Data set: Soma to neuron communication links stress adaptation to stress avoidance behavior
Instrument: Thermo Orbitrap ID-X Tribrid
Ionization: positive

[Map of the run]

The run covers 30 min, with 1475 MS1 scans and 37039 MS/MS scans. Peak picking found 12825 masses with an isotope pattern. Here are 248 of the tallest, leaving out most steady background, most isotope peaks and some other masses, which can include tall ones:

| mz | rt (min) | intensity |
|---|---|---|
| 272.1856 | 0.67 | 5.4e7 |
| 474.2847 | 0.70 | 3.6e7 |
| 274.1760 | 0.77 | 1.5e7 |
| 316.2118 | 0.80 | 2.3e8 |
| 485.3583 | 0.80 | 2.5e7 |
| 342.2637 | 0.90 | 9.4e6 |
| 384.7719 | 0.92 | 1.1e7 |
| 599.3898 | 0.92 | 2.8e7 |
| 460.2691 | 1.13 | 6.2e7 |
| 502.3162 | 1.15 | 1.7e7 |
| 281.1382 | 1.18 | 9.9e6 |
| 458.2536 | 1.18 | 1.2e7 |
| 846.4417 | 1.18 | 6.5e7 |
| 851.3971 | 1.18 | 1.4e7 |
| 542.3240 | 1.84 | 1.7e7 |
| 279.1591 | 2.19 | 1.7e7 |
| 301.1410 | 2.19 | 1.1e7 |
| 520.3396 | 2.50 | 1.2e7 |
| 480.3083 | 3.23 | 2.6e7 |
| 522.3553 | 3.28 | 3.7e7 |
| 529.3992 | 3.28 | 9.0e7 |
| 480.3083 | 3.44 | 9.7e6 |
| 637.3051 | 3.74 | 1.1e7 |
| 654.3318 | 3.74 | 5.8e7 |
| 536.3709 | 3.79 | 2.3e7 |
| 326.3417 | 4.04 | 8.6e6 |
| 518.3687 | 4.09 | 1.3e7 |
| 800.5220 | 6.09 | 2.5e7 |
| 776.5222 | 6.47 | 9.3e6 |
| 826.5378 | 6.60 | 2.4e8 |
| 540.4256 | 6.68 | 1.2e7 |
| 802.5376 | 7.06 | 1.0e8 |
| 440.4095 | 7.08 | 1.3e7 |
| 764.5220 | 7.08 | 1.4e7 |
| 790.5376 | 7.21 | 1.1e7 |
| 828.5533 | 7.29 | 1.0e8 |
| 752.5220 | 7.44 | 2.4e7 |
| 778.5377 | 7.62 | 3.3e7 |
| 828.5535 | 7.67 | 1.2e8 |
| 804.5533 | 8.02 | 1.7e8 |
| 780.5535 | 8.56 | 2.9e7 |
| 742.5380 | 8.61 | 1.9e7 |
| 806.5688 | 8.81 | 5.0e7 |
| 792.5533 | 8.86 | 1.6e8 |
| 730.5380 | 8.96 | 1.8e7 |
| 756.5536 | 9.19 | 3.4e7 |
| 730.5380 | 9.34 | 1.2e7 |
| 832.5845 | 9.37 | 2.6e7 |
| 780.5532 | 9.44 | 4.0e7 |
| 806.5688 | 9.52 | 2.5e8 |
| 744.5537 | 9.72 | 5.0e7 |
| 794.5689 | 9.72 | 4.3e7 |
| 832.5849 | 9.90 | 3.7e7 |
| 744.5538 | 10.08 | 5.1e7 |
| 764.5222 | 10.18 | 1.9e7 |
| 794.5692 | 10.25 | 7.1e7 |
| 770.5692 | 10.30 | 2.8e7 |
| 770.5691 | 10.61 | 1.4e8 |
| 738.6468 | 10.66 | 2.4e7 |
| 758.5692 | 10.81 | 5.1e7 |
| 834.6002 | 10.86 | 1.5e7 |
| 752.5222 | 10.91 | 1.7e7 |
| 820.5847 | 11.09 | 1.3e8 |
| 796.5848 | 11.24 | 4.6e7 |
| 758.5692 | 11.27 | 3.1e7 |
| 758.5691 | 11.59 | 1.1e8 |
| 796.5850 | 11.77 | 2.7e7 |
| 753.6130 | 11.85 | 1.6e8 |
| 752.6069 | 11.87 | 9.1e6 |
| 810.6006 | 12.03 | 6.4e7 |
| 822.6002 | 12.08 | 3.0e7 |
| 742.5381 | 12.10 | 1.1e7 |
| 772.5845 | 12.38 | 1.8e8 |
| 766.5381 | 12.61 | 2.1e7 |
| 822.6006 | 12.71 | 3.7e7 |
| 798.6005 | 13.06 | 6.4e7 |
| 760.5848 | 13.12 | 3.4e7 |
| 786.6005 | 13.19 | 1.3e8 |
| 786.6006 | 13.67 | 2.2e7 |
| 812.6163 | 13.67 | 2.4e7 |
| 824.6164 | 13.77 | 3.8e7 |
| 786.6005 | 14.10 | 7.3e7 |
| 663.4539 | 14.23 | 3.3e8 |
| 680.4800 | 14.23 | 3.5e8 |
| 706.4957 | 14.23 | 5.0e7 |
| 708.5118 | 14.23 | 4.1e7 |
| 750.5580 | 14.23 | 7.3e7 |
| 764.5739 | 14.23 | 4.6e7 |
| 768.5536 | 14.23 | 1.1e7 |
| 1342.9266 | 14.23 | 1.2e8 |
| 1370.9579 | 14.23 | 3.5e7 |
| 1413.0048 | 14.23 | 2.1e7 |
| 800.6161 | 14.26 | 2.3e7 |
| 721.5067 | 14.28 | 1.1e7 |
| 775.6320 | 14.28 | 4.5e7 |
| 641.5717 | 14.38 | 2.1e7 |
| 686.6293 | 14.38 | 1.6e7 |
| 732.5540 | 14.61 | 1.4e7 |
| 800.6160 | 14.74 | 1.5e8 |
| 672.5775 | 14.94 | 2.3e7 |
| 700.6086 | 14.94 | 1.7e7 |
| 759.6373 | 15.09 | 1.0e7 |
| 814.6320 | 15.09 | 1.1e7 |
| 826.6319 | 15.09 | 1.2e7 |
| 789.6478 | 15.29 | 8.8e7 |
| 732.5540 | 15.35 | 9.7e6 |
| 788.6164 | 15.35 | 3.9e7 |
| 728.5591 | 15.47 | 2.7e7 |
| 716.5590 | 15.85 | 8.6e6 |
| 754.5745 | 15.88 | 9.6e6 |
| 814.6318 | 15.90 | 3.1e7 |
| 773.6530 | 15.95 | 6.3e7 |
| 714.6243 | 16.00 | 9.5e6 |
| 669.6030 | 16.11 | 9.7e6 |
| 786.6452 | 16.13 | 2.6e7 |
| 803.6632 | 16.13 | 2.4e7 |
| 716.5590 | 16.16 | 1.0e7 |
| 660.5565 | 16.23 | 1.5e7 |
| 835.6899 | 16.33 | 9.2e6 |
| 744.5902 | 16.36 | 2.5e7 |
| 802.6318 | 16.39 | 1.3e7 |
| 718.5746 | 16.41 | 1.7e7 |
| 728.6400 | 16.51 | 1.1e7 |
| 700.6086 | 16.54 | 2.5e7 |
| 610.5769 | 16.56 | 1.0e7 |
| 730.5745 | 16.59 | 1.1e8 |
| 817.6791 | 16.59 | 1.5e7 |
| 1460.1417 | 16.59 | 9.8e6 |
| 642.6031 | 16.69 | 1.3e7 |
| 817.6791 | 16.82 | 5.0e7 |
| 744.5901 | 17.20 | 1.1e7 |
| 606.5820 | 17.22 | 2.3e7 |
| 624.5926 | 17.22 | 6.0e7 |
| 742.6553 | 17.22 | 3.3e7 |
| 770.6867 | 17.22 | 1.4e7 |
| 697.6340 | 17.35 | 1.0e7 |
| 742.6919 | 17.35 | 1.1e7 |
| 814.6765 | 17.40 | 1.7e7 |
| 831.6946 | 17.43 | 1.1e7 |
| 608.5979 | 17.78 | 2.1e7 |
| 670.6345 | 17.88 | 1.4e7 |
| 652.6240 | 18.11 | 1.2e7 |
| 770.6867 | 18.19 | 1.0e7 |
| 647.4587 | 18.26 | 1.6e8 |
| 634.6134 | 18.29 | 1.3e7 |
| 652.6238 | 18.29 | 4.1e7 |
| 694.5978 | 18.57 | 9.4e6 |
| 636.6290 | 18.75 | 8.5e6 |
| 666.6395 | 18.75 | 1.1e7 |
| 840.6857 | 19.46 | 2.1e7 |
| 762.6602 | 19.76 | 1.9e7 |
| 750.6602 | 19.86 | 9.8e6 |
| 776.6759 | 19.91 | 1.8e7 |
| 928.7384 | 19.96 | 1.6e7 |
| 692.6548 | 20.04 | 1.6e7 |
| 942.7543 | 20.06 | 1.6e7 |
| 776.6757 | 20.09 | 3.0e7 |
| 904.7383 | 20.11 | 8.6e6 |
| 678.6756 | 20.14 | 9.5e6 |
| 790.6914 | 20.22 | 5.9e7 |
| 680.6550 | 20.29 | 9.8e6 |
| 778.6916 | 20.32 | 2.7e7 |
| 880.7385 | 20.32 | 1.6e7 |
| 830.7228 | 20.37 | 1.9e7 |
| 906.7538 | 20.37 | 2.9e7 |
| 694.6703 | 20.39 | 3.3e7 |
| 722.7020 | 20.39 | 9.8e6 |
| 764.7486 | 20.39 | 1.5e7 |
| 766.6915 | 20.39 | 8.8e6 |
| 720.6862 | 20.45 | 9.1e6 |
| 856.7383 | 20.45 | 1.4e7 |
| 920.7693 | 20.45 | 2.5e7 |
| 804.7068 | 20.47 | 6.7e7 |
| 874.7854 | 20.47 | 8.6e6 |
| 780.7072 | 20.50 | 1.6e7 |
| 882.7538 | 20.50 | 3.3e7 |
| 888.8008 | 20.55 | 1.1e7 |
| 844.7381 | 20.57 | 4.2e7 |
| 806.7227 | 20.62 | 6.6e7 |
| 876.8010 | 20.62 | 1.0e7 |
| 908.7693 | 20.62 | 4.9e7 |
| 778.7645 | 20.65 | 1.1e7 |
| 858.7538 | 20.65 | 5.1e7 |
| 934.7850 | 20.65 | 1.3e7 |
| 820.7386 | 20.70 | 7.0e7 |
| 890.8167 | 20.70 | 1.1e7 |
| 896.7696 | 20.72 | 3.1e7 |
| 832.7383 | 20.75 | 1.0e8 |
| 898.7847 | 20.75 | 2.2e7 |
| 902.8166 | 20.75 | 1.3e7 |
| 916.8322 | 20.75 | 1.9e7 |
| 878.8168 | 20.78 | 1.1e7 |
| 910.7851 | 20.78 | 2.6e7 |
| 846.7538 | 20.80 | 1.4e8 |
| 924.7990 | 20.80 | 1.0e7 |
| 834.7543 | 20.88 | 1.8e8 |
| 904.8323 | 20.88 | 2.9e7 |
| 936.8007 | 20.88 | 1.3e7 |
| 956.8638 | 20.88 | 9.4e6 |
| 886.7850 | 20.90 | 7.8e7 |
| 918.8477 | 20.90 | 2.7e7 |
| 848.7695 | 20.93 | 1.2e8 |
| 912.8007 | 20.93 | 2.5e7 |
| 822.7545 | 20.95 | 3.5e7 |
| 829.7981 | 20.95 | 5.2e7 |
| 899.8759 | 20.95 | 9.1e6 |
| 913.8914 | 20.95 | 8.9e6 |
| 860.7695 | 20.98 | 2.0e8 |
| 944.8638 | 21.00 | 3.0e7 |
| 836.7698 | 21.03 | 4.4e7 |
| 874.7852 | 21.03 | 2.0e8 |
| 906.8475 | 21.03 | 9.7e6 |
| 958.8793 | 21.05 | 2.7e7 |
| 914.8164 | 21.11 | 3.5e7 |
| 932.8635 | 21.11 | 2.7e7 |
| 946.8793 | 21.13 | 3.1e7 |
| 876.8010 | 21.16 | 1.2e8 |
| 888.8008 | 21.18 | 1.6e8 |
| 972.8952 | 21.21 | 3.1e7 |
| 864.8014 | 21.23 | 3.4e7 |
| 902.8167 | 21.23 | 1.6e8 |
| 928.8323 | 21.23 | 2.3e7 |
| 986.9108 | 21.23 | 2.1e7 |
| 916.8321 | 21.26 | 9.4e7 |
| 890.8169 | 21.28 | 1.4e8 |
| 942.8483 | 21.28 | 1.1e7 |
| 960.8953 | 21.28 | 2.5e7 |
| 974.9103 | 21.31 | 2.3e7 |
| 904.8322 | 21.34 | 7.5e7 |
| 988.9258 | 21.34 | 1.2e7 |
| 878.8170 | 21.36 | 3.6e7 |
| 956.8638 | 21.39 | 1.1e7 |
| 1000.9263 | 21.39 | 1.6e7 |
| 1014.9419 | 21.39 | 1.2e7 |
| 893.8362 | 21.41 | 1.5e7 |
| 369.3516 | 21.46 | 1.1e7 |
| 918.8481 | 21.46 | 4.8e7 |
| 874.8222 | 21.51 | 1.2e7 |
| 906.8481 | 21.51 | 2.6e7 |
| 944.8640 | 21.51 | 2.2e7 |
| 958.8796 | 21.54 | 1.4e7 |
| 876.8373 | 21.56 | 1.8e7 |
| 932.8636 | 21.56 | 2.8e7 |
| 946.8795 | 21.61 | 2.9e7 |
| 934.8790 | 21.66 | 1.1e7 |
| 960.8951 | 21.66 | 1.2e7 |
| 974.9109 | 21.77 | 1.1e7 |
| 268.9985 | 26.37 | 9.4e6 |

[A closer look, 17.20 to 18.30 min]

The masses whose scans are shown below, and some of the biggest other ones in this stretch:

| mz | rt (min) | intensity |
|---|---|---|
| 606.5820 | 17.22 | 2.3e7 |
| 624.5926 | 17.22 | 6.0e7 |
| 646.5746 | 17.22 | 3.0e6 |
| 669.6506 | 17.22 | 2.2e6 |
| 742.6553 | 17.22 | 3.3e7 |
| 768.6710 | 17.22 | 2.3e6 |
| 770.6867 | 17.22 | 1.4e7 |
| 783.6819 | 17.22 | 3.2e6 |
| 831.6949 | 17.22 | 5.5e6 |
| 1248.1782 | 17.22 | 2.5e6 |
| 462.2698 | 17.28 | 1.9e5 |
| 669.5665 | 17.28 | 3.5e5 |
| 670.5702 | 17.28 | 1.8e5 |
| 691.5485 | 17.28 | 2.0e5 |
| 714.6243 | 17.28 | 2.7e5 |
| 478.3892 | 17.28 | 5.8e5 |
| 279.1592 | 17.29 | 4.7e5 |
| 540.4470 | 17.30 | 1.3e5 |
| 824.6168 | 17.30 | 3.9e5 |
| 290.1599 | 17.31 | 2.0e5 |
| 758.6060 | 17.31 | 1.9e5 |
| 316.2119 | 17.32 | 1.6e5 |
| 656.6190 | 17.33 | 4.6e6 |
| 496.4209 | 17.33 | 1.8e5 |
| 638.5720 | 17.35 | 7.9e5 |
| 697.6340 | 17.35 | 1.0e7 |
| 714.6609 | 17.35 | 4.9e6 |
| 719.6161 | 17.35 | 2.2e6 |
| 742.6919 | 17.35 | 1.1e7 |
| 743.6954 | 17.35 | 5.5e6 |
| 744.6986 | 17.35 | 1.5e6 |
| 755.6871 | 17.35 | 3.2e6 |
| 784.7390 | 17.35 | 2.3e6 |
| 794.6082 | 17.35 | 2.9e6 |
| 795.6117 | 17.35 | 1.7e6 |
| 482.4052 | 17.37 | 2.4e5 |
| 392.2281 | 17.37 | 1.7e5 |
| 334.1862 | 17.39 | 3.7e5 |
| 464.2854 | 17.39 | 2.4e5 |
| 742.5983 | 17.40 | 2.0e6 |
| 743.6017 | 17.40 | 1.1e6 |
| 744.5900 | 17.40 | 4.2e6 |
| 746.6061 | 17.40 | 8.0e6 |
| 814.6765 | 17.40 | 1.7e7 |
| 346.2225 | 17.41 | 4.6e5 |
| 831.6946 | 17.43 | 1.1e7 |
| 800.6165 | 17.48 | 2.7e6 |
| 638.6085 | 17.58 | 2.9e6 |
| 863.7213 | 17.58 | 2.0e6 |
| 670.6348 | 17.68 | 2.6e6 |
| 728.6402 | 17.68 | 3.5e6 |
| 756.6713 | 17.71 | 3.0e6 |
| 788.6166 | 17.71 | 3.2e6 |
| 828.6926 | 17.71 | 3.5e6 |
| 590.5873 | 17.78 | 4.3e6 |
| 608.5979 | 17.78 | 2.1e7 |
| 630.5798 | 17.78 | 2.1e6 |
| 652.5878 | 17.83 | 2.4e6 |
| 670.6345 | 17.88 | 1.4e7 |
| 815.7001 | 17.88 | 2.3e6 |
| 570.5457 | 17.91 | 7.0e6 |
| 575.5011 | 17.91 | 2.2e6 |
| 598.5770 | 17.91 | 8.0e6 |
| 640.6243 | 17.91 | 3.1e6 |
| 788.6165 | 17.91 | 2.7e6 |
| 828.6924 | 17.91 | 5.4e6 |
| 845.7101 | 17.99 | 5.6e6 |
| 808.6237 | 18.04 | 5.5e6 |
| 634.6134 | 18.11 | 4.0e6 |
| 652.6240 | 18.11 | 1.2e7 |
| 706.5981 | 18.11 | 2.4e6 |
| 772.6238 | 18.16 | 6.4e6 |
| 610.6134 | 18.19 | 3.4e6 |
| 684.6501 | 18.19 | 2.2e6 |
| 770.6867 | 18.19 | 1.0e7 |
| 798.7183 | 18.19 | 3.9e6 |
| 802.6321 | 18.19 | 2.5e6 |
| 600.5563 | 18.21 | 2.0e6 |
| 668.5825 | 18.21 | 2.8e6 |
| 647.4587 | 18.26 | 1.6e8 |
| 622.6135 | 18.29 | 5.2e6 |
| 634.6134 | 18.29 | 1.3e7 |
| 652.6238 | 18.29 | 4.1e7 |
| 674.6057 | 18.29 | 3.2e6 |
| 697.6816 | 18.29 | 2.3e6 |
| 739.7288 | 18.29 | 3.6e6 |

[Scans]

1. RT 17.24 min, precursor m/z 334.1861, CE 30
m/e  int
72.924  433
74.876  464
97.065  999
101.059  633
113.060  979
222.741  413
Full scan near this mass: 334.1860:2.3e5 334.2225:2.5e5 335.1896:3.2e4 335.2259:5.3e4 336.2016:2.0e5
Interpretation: Best ion formula, uncertain: C15H28NO7+. A better scan would help confirm this. The spectrum may be mixed.
Peak formulas, by exact mass: m/z 97.065 C6H9O+; m/z 101.059 C5H9O2+; m/z 113.060 C6H9O2+

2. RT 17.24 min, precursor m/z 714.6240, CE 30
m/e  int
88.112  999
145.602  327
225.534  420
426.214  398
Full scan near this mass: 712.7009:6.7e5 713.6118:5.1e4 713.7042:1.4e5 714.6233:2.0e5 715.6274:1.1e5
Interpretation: Best ion formula, uncertain: C42H84NO7+. A better scan would help confirm this. Much of the strong signal is not assigned to this ion.

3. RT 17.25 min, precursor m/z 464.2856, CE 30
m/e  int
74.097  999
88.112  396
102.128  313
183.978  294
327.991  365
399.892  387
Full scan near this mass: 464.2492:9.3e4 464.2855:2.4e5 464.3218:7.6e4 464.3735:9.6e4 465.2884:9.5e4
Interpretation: Best ion formula, uncertain: C22H42NO9+. This ion alone may not settle the call. The spectrum may be mixed.
Peak formulas, by exact mass: m/z 74.097 C4H12N+; m/z 88.112 C5H14N+; m/z 102.128 C6H16N+

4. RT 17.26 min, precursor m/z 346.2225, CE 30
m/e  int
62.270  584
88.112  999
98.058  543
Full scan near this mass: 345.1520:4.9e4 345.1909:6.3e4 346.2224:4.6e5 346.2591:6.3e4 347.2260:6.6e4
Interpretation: Best ion formula, uncertain: C17H32NO6+. A better scan would help confirm this.

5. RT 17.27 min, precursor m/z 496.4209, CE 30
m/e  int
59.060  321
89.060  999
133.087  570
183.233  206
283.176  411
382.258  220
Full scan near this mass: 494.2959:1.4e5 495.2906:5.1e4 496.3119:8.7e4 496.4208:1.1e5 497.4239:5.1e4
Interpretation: Likely formula C26H54O7 ([M+NH4]+, ion C26H58NO7+). A better scan would help confirm this.
Ranked candidates for C26H54O7 [M+NH4]+: 3,6,9,12,15,18-Hexaoxadotriacontan-1-ol, CCCCCCCCCCCCCCOCCOCCOCCOCCOCCOCCO: 34%; other: 66%

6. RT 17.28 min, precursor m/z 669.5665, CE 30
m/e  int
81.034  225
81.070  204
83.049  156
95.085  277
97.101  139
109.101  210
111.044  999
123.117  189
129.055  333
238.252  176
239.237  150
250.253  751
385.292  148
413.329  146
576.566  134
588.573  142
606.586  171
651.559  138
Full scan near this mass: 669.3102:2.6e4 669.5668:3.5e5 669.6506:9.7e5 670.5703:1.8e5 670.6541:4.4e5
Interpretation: Best ion formula, uncertain: C40H77O7+. This ion alone may not settle the call. The spectrum may be mixed.
Peak formulas, by exact mass: m/z 81.034 C5H5O+; m/z 81.070 C6H9+; m/z 83.049 C5H7O+; m/z 95.085 C7H11+; m/z 97.101 C7H13+; m/z 109.101 C8H13+; m/z 111.044 C6H7O2+; m/z 123.117 C9H15+; m/z 129.055 C6H9O3+; m/z 239.237 C16H31O+

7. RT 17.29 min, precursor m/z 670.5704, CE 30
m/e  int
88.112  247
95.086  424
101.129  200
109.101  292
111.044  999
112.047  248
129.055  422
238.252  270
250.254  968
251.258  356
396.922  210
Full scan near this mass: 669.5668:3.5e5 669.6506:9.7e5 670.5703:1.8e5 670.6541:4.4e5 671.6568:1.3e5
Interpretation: The ion is C40H77O7+. The selected precursor is its M+1 isotope peak. The spectrum may be mixed.

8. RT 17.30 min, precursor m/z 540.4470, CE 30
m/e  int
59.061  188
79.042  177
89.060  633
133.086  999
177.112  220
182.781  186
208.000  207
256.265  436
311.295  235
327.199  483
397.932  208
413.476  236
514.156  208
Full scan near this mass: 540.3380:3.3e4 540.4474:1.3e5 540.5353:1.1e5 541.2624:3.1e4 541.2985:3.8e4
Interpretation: Tentatively CCCCCCCCCCCCCCOCCOCCOCCOCCOCCOCCOCCO or a related isomer (C28H58O8, [M+NH4]+). The spectrum may be mixed.

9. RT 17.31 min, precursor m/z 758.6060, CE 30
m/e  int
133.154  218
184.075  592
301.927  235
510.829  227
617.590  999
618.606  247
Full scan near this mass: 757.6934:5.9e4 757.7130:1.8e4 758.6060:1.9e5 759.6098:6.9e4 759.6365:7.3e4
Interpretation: Best ion formula, uncertain: C43H85NO7P+.

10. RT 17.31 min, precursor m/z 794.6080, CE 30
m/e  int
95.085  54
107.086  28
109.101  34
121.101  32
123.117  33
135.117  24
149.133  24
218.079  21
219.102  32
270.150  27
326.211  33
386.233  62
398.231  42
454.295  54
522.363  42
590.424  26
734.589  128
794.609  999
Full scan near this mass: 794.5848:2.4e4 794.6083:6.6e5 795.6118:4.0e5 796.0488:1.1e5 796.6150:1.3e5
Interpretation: Fragments with one fitting formula: 149.133 C11H17+, 135.117 C10H15+, 123.117 C9H15+, 121.101 C9H13+, 109.101 C8H13+, 107.086 C8H11+, 95.085 C7H11+.

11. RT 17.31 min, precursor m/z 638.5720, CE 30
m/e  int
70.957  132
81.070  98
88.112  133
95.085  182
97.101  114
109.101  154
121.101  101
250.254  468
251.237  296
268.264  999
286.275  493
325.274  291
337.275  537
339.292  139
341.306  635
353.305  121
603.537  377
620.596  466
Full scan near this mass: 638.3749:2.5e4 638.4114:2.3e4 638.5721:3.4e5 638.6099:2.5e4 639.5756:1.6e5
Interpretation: The ion is C39H76NO5+.

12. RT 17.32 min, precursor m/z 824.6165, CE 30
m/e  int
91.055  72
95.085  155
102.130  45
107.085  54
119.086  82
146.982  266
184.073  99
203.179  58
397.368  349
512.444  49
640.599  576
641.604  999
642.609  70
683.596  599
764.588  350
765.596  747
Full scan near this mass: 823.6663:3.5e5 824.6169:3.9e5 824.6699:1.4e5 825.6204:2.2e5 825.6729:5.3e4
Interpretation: The ion is C47H87NO8P+.

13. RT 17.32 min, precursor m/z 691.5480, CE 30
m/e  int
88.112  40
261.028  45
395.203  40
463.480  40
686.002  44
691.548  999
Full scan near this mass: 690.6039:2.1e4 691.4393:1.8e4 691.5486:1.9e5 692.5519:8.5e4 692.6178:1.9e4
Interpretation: The ion is C40H76NaO7+. This ion alone may not settle the call.

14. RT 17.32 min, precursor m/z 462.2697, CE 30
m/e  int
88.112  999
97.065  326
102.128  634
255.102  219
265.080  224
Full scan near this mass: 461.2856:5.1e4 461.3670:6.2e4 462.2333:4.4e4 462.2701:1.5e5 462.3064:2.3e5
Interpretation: Fragments with one fitting formula: 102.128 C6H16N+, 97.065 C6H9O+, 88.112 C5H14N+. Tentative formulas, best first: C22H40NO9+, score 0.84. The spectrum may be mixed.

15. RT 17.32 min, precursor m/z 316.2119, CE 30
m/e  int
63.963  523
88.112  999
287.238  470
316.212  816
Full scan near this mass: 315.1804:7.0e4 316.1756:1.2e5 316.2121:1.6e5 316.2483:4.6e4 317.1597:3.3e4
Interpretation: Best ion formula, uncertain: C16H30NO5+. A better scan would help confirm this. The spectrum may be mixed.
Peak formulas, by exact mass: m/z 88.112 C5H14N+; m/z 316.212 C16H30NO5+ (precursor)

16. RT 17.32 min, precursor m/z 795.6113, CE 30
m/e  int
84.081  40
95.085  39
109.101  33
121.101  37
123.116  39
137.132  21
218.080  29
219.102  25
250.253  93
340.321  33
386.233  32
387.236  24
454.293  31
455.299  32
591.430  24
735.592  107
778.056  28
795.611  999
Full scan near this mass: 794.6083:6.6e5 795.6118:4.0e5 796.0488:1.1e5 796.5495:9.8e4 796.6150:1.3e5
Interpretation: Fragments with one fitting formula: 137.132 C10H17+, 123.116 C9H15+, 121.101 C9H13+, 109.101 C8H13+, 95.085 C7H11+, 84.081 C5H10N+. Commonly read as 84.081 (lysine or pipecolate immonium), though other structures fit.

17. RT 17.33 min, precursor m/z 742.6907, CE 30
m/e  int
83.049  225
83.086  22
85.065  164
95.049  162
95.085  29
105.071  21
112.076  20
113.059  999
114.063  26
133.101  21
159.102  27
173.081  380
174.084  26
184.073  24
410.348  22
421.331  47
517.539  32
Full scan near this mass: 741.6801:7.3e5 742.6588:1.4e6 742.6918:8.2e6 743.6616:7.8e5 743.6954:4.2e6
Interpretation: Tentative formulas, best first: C45H92NO6+, score 0.66. The first would be C45H88O6 as [M+NH4]+. Under C45H92NO6+: fragments: 173.081 C8H13O4+, 113.059 C6H9O2+, 95.049 C6H7O+, 85.065 C5H9O+, 83.049 C5H7O+.

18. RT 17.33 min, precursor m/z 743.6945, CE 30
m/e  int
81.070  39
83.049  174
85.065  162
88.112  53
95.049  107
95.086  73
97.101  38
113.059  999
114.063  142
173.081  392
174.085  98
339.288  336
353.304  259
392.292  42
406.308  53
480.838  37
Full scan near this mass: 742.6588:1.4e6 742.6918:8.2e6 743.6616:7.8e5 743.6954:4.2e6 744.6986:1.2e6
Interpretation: Fragments with one fitting formula: 173.081 C8H13O4+, 113.059 C6H9O2+, 95.086 C7H11+, 95.049 C6H7O+, 88.112 C5H14N+, 85.065 C5H9O+, 83.049 C5H7O+. Tentative formulas, best first: C46H95O4S+, score 0.09.

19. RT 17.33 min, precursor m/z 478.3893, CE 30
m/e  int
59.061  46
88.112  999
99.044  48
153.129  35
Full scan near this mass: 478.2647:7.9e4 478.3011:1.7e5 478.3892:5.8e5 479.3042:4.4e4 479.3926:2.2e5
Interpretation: Best ion formula, uncertain: C29H52NO4+.
Peak formulas, by exact mass: m/z 88.112 C5H14N+; m/z 99.044 C5H7O2+

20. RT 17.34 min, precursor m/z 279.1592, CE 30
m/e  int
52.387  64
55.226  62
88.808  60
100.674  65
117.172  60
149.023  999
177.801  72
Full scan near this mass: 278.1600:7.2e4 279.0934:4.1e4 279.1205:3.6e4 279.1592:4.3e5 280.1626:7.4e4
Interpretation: Likely formula C16H22O4 ([M+H]+, ion C16H23O4+). Class: Benzene and substituted derivatives. A better scan would help confirm this.
Peak formulas, by exact mass: m/z 149.023 C8H5O3+
Ranked candidates for C16H22O4 [M+H]+: Dibutyl phthalate, CCCCOC(=O)c1ccccc1C(=O)OCCCC: 29%; Diisobutyl phthalate, CC(C)COC(=O)c1ccccc1C(=O)OCC(C)C: 14%; Octyl hydrogen phthalate, CCCCCCCCOC(=O)c1ccccc1C(=O)O: 3%; other: 54%

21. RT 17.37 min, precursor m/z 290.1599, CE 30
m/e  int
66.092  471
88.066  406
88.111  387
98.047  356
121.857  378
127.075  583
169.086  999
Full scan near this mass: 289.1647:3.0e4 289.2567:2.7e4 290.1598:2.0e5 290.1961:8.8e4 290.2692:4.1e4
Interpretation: Best ion formula, uncertain: C13H24NO6+.
Peak formulas, by exact mass: m/z 88.111 C5H14N+; m/z 127.075 C7H11O2+; m/z 169.086 C9H13O3+

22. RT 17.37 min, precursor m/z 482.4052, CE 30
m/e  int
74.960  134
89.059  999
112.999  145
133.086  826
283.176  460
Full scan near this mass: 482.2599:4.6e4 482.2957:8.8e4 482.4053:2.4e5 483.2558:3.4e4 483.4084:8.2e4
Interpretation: Likely formula C25H52O7 ([M+NH4]+, ion C25H56NO7+). Class: Organooxygen compounds. A better scan would help confirm this.
Ranked candidates for C25H52O7 [M+NH4]+: CCCCCCCCCCCCCOCCOCCOCCOCCOCCOCCO: 25%; CCCCCCCCCCCC(C)OCCOCCOCCOCCOCCOCCO (in silico): 5%; other: 70%

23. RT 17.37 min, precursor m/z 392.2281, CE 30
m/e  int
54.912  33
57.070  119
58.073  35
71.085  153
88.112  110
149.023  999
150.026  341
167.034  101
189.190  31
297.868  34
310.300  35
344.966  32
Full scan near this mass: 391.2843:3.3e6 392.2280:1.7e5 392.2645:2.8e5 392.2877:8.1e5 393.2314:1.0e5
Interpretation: Fragments with one fitting formula: 88.112 C5H14N+, 71.085 C5H11+, 57.070 C4H9+. The spectrum may be mixed.

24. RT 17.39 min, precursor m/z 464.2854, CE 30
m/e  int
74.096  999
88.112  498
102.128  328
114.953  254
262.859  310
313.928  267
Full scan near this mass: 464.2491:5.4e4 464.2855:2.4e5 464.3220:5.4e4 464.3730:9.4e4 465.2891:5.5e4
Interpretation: Best ion formula, uncertain: C22H42NO9+. This ion alone may not settle the call.
Peak formulas, by exact mass: m/z 74.096 C4H12N+; m/z 88.112 C5H14N+; m/z 102.128 C6H16N+

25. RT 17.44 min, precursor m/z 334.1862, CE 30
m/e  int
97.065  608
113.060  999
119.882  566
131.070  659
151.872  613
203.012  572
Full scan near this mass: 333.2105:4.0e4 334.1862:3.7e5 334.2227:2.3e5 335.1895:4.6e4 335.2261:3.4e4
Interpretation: Likely formula C15H24O7 ([M+NH4]+, ion C15H28NO7+). A better scan would help confirm this.
Peak formulas, by exact mass: m/z 97.065 C6H9O+; m/z 113.060 C6H9O2+; m/z 131.070 C6H11O3+

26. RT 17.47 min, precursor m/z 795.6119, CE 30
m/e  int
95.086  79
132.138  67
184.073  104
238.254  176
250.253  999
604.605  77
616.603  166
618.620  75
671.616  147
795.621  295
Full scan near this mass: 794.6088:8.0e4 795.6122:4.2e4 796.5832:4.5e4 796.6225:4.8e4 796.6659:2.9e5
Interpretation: Fragments with one fitting formula: 132.138 C7H18NO+, 95.086 C7H11+.

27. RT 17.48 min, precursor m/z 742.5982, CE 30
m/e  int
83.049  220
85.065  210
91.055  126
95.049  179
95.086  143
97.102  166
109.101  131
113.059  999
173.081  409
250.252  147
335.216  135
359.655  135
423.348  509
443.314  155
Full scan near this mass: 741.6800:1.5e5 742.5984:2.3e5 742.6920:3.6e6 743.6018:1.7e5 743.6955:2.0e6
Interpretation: Best ion formula, uncertain: C46H80NO6+. The spectrum may be mixed.
Peak formulas, by exact mass: m/z 83.049 C5H7O+; m/z 85.065 C5H9O+; m/z 91.055 C7H7+; m/z 95.049 C6H7O+; m/z 95.086 C7H11+; m/z 97.102 C7H13+; m/z 109.101 C8H13+; m/z 113.059 C6H9O2+; m/z 173.081 C8H13O4+; m/z 250.252 C17H32N+; m/z 423.348 C29H45NO+•; m/z 443.314 C28H43O4+

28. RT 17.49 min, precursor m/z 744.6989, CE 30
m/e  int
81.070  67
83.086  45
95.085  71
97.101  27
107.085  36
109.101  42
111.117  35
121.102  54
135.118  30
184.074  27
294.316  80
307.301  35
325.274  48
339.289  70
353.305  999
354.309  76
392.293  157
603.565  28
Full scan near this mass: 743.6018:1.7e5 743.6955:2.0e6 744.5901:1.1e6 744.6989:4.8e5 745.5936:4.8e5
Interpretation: Fragments with one fitting formula: 95.085 C7H11+, 81.070 C6H9+. Tentative formulas, best first: C45H95NO4P+, score 0.25. The spectrum may be mixed.

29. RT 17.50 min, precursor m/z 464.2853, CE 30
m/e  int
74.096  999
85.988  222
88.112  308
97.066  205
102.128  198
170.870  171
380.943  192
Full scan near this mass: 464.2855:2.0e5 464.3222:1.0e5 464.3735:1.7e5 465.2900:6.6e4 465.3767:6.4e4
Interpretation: Best ion formula, uncertain: C22H42NO9+. This ion alone may not settle the call. The spectrum may be mixed.
Peak formulas, by exact mass: m/z 74.096 C4H12N+; m/z 85.988 C2NO3+; m/z 88.112 C5H14N+; m/z 97.066 C6H9O+; m/z 102.128 C6H16N+

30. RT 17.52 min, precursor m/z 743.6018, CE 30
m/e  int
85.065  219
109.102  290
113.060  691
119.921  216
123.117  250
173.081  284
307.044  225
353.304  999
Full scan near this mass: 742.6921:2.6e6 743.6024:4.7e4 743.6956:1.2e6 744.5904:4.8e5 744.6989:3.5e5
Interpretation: Best ion formula, uncertain: C46H80NO6+. The spectrum may be mixed.

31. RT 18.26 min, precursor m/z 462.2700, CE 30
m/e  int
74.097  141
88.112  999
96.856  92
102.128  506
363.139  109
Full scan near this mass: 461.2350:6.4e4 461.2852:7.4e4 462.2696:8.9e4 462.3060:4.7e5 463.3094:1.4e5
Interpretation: Fragments with one fitting formula: 102.128 C6H16N+, 88.112 C5H14N+, 74.097 C4H12N+. The spectrum may be mixed.

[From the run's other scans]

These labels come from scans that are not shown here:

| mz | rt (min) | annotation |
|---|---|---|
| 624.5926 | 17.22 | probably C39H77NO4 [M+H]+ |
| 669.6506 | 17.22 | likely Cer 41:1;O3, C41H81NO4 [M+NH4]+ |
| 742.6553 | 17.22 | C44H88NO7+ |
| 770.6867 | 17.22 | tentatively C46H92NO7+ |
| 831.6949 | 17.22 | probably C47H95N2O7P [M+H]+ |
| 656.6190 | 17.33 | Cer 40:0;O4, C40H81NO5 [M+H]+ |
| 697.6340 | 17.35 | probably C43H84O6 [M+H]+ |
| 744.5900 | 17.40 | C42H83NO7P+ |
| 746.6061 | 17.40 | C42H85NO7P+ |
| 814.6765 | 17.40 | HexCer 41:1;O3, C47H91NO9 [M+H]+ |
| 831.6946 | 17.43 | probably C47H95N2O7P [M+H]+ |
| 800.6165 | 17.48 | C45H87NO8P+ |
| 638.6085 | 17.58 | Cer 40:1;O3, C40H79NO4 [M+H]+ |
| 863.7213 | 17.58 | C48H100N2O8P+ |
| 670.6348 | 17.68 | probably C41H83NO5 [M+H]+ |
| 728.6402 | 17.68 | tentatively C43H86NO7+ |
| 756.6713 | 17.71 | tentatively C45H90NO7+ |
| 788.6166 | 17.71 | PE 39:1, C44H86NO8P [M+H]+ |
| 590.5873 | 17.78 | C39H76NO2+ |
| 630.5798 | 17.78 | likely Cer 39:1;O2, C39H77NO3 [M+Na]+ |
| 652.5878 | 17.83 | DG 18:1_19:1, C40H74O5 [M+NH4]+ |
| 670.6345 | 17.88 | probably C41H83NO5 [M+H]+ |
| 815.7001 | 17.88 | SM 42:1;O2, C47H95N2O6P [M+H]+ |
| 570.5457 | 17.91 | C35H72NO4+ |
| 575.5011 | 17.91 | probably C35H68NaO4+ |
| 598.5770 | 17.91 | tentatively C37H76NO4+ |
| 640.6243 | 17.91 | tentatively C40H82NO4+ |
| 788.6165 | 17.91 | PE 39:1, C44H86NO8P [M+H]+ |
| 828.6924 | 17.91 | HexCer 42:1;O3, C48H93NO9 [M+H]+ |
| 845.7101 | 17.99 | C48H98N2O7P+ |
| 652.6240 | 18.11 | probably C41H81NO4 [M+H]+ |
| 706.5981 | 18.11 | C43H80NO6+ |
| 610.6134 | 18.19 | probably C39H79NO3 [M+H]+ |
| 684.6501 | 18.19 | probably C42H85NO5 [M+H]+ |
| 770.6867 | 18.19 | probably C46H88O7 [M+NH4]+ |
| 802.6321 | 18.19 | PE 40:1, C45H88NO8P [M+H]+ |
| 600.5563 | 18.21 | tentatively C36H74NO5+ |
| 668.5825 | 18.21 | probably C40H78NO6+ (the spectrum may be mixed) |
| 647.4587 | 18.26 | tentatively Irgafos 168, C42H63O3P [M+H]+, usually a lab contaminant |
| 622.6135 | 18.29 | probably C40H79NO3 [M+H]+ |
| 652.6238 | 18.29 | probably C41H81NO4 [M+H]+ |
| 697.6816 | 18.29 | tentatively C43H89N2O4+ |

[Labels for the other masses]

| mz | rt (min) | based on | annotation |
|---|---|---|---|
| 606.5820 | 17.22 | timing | probably [M+H-H2O]+ of the molecule that gives 624.5926 (C39H77NO4) |
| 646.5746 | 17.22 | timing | probably [M+Na]+ of the molecule that gives 624.5926 (C39H77NO4) |
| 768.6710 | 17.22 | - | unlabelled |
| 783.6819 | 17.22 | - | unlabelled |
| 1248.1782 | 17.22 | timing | probably [2M+H]+ of the molecule that gives 624.5926 (C39H77NO4) |
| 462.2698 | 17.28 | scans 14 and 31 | unlabelled |
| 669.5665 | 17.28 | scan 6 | tentatively C40H77O7+ (the spectrum may be mixed) |
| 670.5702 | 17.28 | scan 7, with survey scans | probably an isotope peak of 669.5665 |
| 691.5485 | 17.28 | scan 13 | probably C40H76NaO7+ |
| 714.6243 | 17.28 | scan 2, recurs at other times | tentatively C42H84NO7+ (the spectrum may be mixed) (perhaps background, or a peak's tail) |
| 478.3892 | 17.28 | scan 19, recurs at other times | tentatively C29H52NO4+ (perhaps background, or a peak's tail) |
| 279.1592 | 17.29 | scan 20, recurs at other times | probably C16H22O4 [M+H]+ (perhaps background, or a peak's tail) |
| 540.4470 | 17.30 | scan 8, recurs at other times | tentatively CCCCCCCCCCCCCCOCCOCCOCCOCCOCCOCCOCCO or an isomer, C28H58O8 [M+NH4]+ (the spectrum may be mixed), usually a lab contaminant (perhaps background, or a peak's tail) |
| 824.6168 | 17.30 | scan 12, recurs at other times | probably C47H87NO8P+ (perhaps background, or a peak's tail) |
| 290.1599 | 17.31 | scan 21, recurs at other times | tentatively C13H24NO6+ (perhaps background, or a peak's tail) |
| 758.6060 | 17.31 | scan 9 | tentatively C43H85NO7P+ |
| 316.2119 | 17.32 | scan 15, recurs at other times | tentatively C16H30NO5+ (the spectrum may be mixed) (perhaps background, or a peak's tail) |
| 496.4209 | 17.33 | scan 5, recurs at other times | probably C26H54O7 [M+NH4]+ (perhaps background, or a peak's tail) |
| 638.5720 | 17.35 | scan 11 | probably C39H76NO5+ |
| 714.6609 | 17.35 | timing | probably [M+NH4]+ of the molecule that gives 697.6340 (C43H84O6) |
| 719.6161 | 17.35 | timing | probably [M+Na]+ of the molecule that gives 697.6340 (C43H84O6) |
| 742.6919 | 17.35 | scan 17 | unlabelled |
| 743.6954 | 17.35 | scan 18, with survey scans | probably an isotope peak of 742.6919 |
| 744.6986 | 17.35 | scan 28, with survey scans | probably an isotope peak of 742.6919 |
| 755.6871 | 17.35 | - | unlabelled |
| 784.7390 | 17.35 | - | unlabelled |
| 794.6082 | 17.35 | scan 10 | unlabelled |
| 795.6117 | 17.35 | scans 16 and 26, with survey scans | probably an isotope peak of 794.6082 |
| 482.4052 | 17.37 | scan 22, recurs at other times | probably C25H52O7 [M+NH4]+ (perhaps background, or a peak's tail) |
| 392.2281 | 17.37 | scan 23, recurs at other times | unlabelled (perhaps background, or a peak's tail) |
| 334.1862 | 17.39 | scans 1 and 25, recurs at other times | probably C15H24O7 [M+NH4]+ (perhaps background, or a peak's tail) |
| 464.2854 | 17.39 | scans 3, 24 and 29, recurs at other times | tentatively C22H42NO9+ (the spectrum may be mixed) (perhaps background, or a peak's tail) |
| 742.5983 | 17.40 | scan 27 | tentatively C46H80NO6+ (the spectrum may be mixed) |
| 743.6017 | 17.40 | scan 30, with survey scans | probably an isotope peak of 742.5983 |
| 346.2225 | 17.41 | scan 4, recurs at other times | tentatively C17H32NO6+ (perhaps background, or a peak's tail) |
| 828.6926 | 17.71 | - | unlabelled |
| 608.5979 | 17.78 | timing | probably [M+H]+ of the molecule that gives 630.5798 (likely Cer 39:1;O2) |
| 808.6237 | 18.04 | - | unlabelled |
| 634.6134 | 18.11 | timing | probably [M+H-H2O]+ of the molecule that gives 652.6240 (C41H81NO4) |
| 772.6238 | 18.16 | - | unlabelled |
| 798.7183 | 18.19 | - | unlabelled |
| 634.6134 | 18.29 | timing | probably [M+H-H2O]+ of the molecule that gives 652.6238 (C41H81NO4) |
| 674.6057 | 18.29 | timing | probably [M+Na]+ of the molecule that gives 652.6238 (C41H81NO4) |
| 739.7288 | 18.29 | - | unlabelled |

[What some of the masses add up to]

- At 17.22 min, 4 masses probably come from one molecule, C39H77NO4: 624.5926 [M+H]+, 646.5746 [M+Na]+, 606.5820 [M+H-H2O]+ and 1248.1782 [2M+H]+.
- At 17.35 min, 3 masses probably come from one molecule, C43H84O6: 697.6340 [M+H]+, 719.6161 [M+Na]+ and 714.6609 [M+NH4]+.
- At 17.78 min, 2 masses probably come from one molecule, likely Cer 39:1;O2 (C39H77NO3): 630.5798 [M+Na]+ and 608.5979 [M+H]+.
- At 18.11 min, 2 masses probably come from one molecule, C41H81NO4: 652.6240 [M+H]+ and 634.6134 [M+H-H2O]+.
- At 18.29 min, 3 masses probably come from one molecule, C41H81NO4: 652.6238 [M+H]+, 674.6057 [M+Na]+ and 634.6134 [M+H-H2O]+.